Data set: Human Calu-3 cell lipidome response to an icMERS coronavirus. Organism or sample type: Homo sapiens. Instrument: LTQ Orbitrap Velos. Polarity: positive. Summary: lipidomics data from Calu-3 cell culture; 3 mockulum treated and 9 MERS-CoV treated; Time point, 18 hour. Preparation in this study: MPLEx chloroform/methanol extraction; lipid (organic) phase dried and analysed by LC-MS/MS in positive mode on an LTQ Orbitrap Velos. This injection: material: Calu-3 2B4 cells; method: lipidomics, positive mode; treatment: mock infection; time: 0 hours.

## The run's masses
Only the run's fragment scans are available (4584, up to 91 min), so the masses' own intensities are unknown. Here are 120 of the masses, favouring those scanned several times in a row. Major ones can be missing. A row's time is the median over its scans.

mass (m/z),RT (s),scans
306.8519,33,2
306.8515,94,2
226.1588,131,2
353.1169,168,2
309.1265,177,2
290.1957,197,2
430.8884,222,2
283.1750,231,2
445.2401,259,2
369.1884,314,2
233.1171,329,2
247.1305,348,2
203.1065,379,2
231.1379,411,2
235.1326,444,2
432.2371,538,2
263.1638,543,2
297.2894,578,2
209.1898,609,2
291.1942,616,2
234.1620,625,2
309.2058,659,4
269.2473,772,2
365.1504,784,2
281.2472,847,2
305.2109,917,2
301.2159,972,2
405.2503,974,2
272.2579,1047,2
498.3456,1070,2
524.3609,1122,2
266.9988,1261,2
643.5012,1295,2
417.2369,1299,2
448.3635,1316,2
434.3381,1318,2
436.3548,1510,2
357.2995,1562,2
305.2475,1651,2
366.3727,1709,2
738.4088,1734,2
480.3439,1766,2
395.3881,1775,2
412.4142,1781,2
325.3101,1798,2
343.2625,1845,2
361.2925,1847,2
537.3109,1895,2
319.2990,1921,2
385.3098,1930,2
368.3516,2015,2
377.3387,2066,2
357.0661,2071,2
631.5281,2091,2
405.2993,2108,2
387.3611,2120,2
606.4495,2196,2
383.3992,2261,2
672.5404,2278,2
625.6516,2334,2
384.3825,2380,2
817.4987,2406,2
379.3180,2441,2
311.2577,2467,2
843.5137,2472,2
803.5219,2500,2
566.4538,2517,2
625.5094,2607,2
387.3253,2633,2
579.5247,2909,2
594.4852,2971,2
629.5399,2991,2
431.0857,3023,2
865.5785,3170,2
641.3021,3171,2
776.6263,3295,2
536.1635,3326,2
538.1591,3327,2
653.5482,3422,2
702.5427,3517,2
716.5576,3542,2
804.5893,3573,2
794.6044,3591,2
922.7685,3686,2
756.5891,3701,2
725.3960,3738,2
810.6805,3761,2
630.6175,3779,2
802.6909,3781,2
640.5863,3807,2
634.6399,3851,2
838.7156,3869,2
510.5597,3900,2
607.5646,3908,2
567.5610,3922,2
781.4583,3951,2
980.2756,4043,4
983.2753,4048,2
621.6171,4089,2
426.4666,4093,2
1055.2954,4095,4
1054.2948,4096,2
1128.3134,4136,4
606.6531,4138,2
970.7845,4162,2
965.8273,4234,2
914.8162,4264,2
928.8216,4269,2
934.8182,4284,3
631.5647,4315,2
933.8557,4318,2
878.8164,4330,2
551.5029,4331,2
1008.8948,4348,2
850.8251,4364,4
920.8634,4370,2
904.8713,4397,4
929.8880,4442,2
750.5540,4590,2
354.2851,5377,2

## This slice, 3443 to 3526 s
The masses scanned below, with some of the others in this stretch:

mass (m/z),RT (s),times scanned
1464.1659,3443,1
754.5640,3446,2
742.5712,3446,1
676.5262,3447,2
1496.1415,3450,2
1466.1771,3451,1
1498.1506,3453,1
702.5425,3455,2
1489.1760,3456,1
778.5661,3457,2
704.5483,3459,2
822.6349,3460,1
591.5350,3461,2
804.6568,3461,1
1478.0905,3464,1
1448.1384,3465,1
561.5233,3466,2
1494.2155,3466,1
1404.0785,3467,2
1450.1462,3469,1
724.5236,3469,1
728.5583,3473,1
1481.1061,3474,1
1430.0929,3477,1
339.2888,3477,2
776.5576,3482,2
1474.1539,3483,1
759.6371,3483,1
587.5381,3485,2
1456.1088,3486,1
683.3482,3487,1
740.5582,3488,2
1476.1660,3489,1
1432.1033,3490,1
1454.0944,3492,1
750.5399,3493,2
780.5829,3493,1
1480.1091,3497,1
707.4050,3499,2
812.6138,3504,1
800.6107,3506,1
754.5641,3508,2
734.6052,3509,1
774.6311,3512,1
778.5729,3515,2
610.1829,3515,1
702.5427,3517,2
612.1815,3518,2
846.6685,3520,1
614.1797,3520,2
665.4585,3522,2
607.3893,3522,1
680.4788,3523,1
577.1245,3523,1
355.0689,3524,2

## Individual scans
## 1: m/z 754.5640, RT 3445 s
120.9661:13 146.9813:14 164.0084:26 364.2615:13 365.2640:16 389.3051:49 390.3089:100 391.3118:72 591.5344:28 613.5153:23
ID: No confident formula. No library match.

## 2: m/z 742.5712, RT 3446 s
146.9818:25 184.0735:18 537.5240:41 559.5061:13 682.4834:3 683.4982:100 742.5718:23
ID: Tentative composition C40H82NNaO7P+. Estimated probability 0.71. Class: Glycerophospholipids.
Assigned peaks:
  146.9818 C2H5NaO4P+
  537.5240 C35H69O3+
  683.4982 C37H73NaO7P+ (loss of C3H9N)
  742.5718 precursor

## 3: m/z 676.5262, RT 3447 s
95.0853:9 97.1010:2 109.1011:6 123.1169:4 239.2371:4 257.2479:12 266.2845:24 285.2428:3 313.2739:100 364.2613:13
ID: C37H75NO7P+; most likely C37H74NO7P as [M+H]+. No structure assigned. Estimated probability 0.99.
Assigned peaks:
  95.0853 C7H11+
  109.1011 C8H13+
  239.2371 C16H31O+
  257.2479 C16H33O2+
  266.2845 C18H36N+
  313.2739 C19H37O3+
  364.2613 C18H39NO4P+

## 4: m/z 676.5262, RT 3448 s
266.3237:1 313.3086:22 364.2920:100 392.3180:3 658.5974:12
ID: Ion formula C37H75NO7P+; adduct and structure open. A better scan would help confirm this.

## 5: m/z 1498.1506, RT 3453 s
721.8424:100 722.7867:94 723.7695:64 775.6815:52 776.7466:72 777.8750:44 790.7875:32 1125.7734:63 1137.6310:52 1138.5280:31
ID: Tentative composition C82H164NO17P2+. What was isolated is the M+1 isotope of that ion.

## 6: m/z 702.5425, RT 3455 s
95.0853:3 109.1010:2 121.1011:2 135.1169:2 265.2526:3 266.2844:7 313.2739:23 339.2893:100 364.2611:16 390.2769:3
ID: C39H77NO7P+; most likely C39H76NO7P as [M+H]+. No structure assigned. Estimated probability 0.98. Class: Glycerophospholipids.
Assigned peaks:
  266.2844 C18H36N+
  313.2739 C19H37O3+
  339.2893 C21H39O3+
  364.2611 C18H39NO4P+

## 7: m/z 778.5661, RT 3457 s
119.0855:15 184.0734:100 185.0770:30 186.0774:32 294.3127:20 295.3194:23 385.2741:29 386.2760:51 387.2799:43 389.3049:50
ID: By mass alone: 119.0855 C9H11+. No confident formula. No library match.

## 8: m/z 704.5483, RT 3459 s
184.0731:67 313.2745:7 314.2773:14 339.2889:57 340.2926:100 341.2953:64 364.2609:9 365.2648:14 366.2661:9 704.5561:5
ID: Tentative composition C39H77NO7P+. What was isolated is the M+2 isotope of that ion. Estimated probability 0.69.

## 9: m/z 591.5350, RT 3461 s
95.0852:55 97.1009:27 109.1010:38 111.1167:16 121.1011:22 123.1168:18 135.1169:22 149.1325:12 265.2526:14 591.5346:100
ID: C38H71O4+; most likely C38H72O5 as [M+H-H2O]+. No structure assigned. Estimated probability 0.95.
Assigned peaks:
  95.0852 C7H11+
  97.1009 C7H13+
  109.1010 C8H13+
  111.1167 C8H15+
  121.1011 C9H13+
  123.1168 C9H15+
  135.1169 C10H15+
  149.1325 C11H17+
  265.2526 C18H33O+
  591.5346 precursor

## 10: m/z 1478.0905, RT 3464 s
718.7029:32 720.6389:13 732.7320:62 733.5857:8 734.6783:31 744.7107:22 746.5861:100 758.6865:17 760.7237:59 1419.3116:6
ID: Tentative composition C82H156N2NaO14P2+. This ion alone may not settle the call. Much of the strong signal is not assigned to this ion.

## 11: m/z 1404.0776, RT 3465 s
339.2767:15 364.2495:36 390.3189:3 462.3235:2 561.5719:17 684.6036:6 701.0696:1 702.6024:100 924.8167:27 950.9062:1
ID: Ion formula C78H153N2O14P2+; adduct and structure open. This ion alone may not settle the call. Much of the strong signal is not assigned to this ion.

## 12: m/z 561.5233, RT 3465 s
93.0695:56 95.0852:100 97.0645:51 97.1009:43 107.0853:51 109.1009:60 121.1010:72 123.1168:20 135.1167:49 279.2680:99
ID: Tentative composition C37H69O3+. Estimated probability 0.87.
Assigned peaks:
  93.0695 C7H9+
  95.0852 C7H11+
  97.0645 C6H9O+
  97.1009 C7H13+
  107.0853 C8H11+
  109.1009 C8H13+
  121.1010 C9H13+
  123.1168 C9H15+
  135.1167 C10H15+
  279.2680 C19H35O+

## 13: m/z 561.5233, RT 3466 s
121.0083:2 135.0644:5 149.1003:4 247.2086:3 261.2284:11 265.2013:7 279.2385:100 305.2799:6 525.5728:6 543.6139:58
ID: Tentative composition C37H69O3+. A better scan would help confirm this. Much of the strong signal is not assigned to this ion.

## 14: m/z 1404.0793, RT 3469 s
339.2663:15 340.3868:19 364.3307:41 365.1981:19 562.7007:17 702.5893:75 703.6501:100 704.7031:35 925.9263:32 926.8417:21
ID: Tentative composition C78H153N2O14P2+. This ion alone may not settle the call. Much of the strong signal is not assigned to this ion.

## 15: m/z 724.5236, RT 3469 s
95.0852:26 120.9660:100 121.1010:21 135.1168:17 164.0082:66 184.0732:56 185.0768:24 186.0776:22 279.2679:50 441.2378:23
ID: Ion formula C39H76NNaO7P+; adduct and structure open. Estimated probability 0.95.
Assigned peaks:
  95.0852 C7H11+
  121.1010 C9H13+
  135.1168 C10H15+
  164.0082 C2H8NNaO4P+
  279.2679 C19H35O+
  441.2378 C21H39NaO6P+

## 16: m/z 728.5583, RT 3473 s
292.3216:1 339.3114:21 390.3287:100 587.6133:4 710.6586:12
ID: Likely the lipid PE 36:1 (C41H80NO8P, [M+H-H2O]+). Estimated probability 0.81.

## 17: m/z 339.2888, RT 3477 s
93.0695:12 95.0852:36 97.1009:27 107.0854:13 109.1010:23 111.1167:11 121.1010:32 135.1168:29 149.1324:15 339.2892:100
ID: Ion formula C21H39O3+; adduct and structure open. Estimated probability 1.00.
Assigned peaks:
  93.0695 C7H9+
  95.0852 C7H11+
  97.1009 C7H13+
  107.0854 C8H11+
  109.1010 C8H13+
  111.1167 C8H15+
  121.1010 C9H13+
  135.1168 C10H15+
  149.1324 C11H17+ (loss of C10H22O3)
  339.2892 precursor

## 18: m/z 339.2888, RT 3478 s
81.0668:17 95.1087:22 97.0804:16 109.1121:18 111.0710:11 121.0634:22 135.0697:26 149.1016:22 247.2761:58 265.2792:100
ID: Ion formula C21H39O3+; adduct and structure open. A better scan would help confirm this. Much of the strong signal is not assigned to this ion.

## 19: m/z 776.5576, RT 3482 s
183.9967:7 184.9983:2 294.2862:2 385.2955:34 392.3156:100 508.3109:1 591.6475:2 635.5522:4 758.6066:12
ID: A weak lead: PE 40:5, C45H80NO8P, [M+H-H2O]+. A better scan would help confirm this. Estimated probability 0.67.
Assigned peaks:
  392.3156 C24H42NO3+

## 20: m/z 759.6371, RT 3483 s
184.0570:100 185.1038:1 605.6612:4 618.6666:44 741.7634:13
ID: Tentative composition C43H88N2O6P+. A better scan would help confirm this. Much of the strong signal is not assigned to this ion.

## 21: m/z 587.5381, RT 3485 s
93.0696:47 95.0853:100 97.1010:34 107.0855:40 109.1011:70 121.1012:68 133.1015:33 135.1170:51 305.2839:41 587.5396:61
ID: Tentative composition C39H71O3+. Estimated probability 0.71.
Assigned peaks:
  93.0696 C7H9+
  95.0853 C7H11+
  97.1010 C7H13+
  107.0855 C8H11+
  109.1011 C8H13+
  121.1012 C9H13+
  133.1015 C10H13+
  135.1170 C10H15+
  305.2839 C21H37O+
  587.5396 precursor

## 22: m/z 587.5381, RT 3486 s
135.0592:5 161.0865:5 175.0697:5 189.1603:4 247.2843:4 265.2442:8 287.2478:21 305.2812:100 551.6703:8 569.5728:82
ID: Tentative composition C39H71O3+. A better scan would help confirm this. Much of the strong signal is not assigned to this ion.

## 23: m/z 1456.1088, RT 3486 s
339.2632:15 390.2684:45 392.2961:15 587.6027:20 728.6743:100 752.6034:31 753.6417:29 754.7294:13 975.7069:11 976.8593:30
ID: Tentative composition C82H157N2O14P2+. This ion alone may not settle the call. Much of the strong signal is not assigned to this ion.

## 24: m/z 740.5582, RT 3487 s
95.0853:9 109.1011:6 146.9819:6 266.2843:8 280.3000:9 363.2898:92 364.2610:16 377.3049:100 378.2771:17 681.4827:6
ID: Ion formula C42H79NO7P+; adduct and structure open. Estimated probability 0.99.
Assigned peaks:
  95.0853 C7H11+
  109.1011 C8H13+
  266.2843 C18H36N+
  280.3000 C19H38N+
  363.2898 C23H39O3+
  364.2610 C18H39NO4P+
  377.3049 C24H41O3+
  378.2771 C19H41NO4P+
  681.4827 C39H70O7P+ (loss of C3H9N)

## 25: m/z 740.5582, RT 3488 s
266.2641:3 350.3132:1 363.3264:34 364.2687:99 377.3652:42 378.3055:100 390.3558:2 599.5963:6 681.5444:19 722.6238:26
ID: A weak lead: PC O-34:4, C42H78NO7P, [M+H]+. Estimated probability 0.58.
Assigned peaks:
  363.3264 C24H43O2+
  681.5444 C40H76NO5P+•

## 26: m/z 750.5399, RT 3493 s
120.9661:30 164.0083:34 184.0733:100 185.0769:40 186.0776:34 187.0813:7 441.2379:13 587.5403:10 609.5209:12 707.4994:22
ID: Ion formula C41H78NNaO7P+; adduct and structure open. A better scan would help confirm this. Estimated probability 0.92.
Assigned peaks:
  164.0083 C2H8NNaO4P+
  441.2379 C21H39NaO6P+
  587.5403 C39H71O3+ (loss of C2H7NNaO4P)
  609.5209 C39H70NaO3+ (loss of C2H8NO4P)
  707.4994 C39H73NaO7P+ (loss of C2H5N)

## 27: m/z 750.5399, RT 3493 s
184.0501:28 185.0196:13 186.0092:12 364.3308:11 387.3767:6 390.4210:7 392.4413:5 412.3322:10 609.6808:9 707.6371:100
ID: Ion formula C41H78NNaO7P+; adduct and structure open. A better scan would help confirm this. Much of the strong signal is not assigned to this ion.

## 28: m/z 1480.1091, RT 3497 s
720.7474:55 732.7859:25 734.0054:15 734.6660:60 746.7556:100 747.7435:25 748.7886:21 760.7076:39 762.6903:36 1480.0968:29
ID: Tentative composition C84H157N2O14P2+. This ion alone may not settle the call. Much of the strong signal is not assigned to this ion.

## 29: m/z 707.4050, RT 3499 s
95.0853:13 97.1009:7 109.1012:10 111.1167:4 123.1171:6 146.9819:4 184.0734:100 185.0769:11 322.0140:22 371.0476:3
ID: By mass alone: 123.1171 C9H15+, 109.1012 C8H13+, 97.1009 C7H13+, 95.0853 C7H11+. Formula candidates: C44H55N2O6+, score 0.14. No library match.

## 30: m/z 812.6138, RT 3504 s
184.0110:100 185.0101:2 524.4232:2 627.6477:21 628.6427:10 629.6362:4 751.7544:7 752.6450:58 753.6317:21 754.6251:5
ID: Ion formula C46H87NO8P+; adduct and structure open. A better scan would help confirm this. Much of the strong signal is not assigned to this ion.

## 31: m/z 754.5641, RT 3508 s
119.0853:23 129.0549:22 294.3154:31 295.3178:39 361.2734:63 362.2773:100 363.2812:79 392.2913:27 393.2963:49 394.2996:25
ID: By mass alone: 129.0549 C6H9O3+, 119.0853 C9H11+. No confident formula. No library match.

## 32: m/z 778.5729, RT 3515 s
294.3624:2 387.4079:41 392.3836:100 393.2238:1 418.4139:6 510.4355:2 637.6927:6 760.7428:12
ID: Ion formula C45H81NO7P+; adduct and structure open. A better scan would help confirm this. Much of the strong signal is not assigned to this ion.

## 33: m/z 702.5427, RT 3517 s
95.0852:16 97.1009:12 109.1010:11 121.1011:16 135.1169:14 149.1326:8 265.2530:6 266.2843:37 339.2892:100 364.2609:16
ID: C39H77NO7P+; most likely C39H76NO7P as [M+H]+. No structure assigned. Estimated probability 0.97. Class: Glycerophospholipids.
Assigned peaks:
  95.0852 C7H11+
  97.1009 C7H13+
  109.1010 C8H13+
  121.1011 C9H13+
  135.1169 C10H15+
  149.1326 C11H17+
  265.2530 C18H33O+
  266.2843 C18H36N+
  339.2892 C21H39O3+
  364.2609 C18H39NO4P+

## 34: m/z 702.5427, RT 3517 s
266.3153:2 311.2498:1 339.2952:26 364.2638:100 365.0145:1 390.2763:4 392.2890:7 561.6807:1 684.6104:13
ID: Ion formula C39H77NO7P+; adduct and structure open. Estimated probability 0.99.
Assigned peaks:
  364.2638 C25H34NO+

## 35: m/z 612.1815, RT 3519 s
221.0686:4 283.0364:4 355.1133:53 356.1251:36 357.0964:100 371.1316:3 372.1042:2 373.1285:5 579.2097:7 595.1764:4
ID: Reads as siloxane background ion. A better scan would help confirm this. Estimated probability 0.93.

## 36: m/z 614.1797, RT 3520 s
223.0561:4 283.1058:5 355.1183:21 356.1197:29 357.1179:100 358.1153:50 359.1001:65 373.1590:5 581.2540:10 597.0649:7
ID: Formula candidates: C29H32N3O10S+, score 0.12. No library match.

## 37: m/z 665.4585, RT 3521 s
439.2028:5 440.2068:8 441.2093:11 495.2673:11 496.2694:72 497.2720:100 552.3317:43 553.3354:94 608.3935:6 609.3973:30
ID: Tentative composition C42H64O4P+. What was isolated is the M+2 isotope of that ion.

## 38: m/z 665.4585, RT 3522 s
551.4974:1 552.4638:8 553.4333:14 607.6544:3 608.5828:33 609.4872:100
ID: Tentative composition C42H64O4P+. What was isolated is the M+2 isotope of that ion.

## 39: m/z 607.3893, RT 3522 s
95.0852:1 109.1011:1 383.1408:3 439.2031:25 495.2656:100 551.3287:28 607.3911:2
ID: C38H56O4P+; most likely C38H55O4P as [M+H]+. No structure assigned. Estimated probability 0.88. Class: Organic phosphoric acids and derivatives.
Structure candidates for C38H55O4P [M+H]+, most likely first:
  0.16 CC(C)(C)c1ccc(OP(=O)(Oc2ccc(C(C)(C)C)cc2C(C)(C)C)Oc2ccc(C(C)(C)C)cc2C(C)(C)C)cc1 (in silico)
  0.04 (2-tert-butylphenyl) bis(2,4-ditert-butylphenyl) phosphate, CC(C)(C)c1ccc(OP(=O)(Oc2ccccc2C(C)(C)C)Oc2ccc(C(C)(C)C)cc2C(C)(C)C)c(C(C)(C)C)c1
  0.80 other
Assigned peaks:
  439.2031 C26H32O4P+ (loss of C12H24)
  495.2656 C30H40O4P+ (loss of C8H16)
  551.3287 C34H48O4P+ (loss of C4H8)
  607.3911 precursor

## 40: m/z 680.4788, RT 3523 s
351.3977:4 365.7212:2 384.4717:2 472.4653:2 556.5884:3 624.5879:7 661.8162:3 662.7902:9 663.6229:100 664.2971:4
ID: Tentative composition C42H67NO4P+. This ion alone may not settle the call. Much of the strong signal is not assigned to this ion.

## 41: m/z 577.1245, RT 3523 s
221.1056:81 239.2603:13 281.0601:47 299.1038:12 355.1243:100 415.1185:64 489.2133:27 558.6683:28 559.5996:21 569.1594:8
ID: Reads as siloxane background ion. A better scan would help confirm this. Estimated probability 0.93.

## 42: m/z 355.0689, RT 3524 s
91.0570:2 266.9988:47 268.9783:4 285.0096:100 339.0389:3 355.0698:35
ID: Reads as siloxane background ion. Estimated probability 0.95.

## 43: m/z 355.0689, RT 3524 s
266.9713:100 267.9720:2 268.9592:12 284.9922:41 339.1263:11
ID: Reads as inorganic or metal-containing ion. Estimated probability 0.65.

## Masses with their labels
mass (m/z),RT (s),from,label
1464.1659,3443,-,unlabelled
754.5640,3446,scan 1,unlabelled
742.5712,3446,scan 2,tentatively C40H82NNaO7P+
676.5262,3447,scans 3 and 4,probably C37H74NO7P [M+H]+
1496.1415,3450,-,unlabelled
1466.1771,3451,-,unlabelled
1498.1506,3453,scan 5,perhaps an isotope peak of C82H164NO17P2+
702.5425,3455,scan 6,probably C39H76NO7P [M+H]+
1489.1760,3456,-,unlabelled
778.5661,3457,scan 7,unlabelled
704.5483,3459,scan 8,perhaps an isotope peak of C39H77NO7P+
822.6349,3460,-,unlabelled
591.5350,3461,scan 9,probably C38H72O5 [M+H-H2O]+
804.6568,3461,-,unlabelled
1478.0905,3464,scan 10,tentatively C82H156N2NaO14P2+ (the spectrum may be mixed)
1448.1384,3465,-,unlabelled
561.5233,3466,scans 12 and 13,tentatively C37H69O3+
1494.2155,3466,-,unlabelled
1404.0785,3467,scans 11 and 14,probably C78H153N2O14P2+ (the spectrum may be mixed)
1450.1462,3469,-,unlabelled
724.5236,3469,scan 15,C39H76NNaO7P+
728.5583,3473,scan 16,"likely PE 36:1, C41H80NO8P [M+H-H2O]+"
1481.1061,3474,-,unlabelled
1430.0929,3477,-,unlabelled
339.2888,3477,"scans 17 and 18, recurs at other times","C21H39O3+ (perhaps background, or a peak's tail)"
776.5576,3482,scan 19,"tentatively PE 40:5, C45H80NO8P [M+H-H2O]+"
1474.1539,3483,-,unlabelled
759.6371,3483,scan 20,tentatively C43H88N2O6P+ (the spectrum may be mixed)
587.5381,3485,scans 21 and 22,tentatively C39H71O3+
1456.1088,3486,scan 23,tentatively C82H157N2O14P2+ (the spectrum may be mixed)
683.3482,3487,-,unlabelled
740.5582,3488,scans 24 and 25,"tentatively PC O-34:4, C42H78NO7P [M+H]+"
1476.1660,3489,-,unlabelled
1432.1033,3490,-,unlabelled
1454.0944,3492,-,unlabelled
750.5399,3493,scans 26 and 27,probably C41H78NNaO7P+
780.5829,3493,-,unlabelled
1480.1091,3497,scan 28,tentatively C84H157N2O14P2+ (the spectrum may be mixed)
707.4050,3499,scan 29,unlabelled
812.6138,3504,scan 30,probably C46H87NO8P+ (the spectrum may be mixed)
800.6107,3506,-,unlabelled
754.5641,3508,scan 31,unlabelled
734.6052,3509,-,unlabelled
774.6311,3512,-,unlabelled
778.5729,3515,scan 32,probably C45H81NO7P+ (the spectrum may be mixed)
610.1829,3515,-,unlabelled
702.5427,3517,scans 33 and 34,probably C39H76NO7P [M+H]+
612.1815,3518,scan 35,probably a siloxane background ion
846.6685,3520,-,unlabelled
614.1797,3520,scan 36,unlabelled
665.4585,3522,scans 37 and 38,perhaps an isotope peak of C42H64O4P+
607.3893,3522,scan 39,probably C38H55O4P [M+H]+
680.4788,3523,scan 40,tentatively C42H67NO4P+ (the spectrum may be mixed)
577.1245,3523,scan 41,probably a siloxane background ion
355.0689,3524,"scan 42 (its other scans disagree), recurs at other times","probably a siloxane background ion (perhaps background, or a peak's tail)"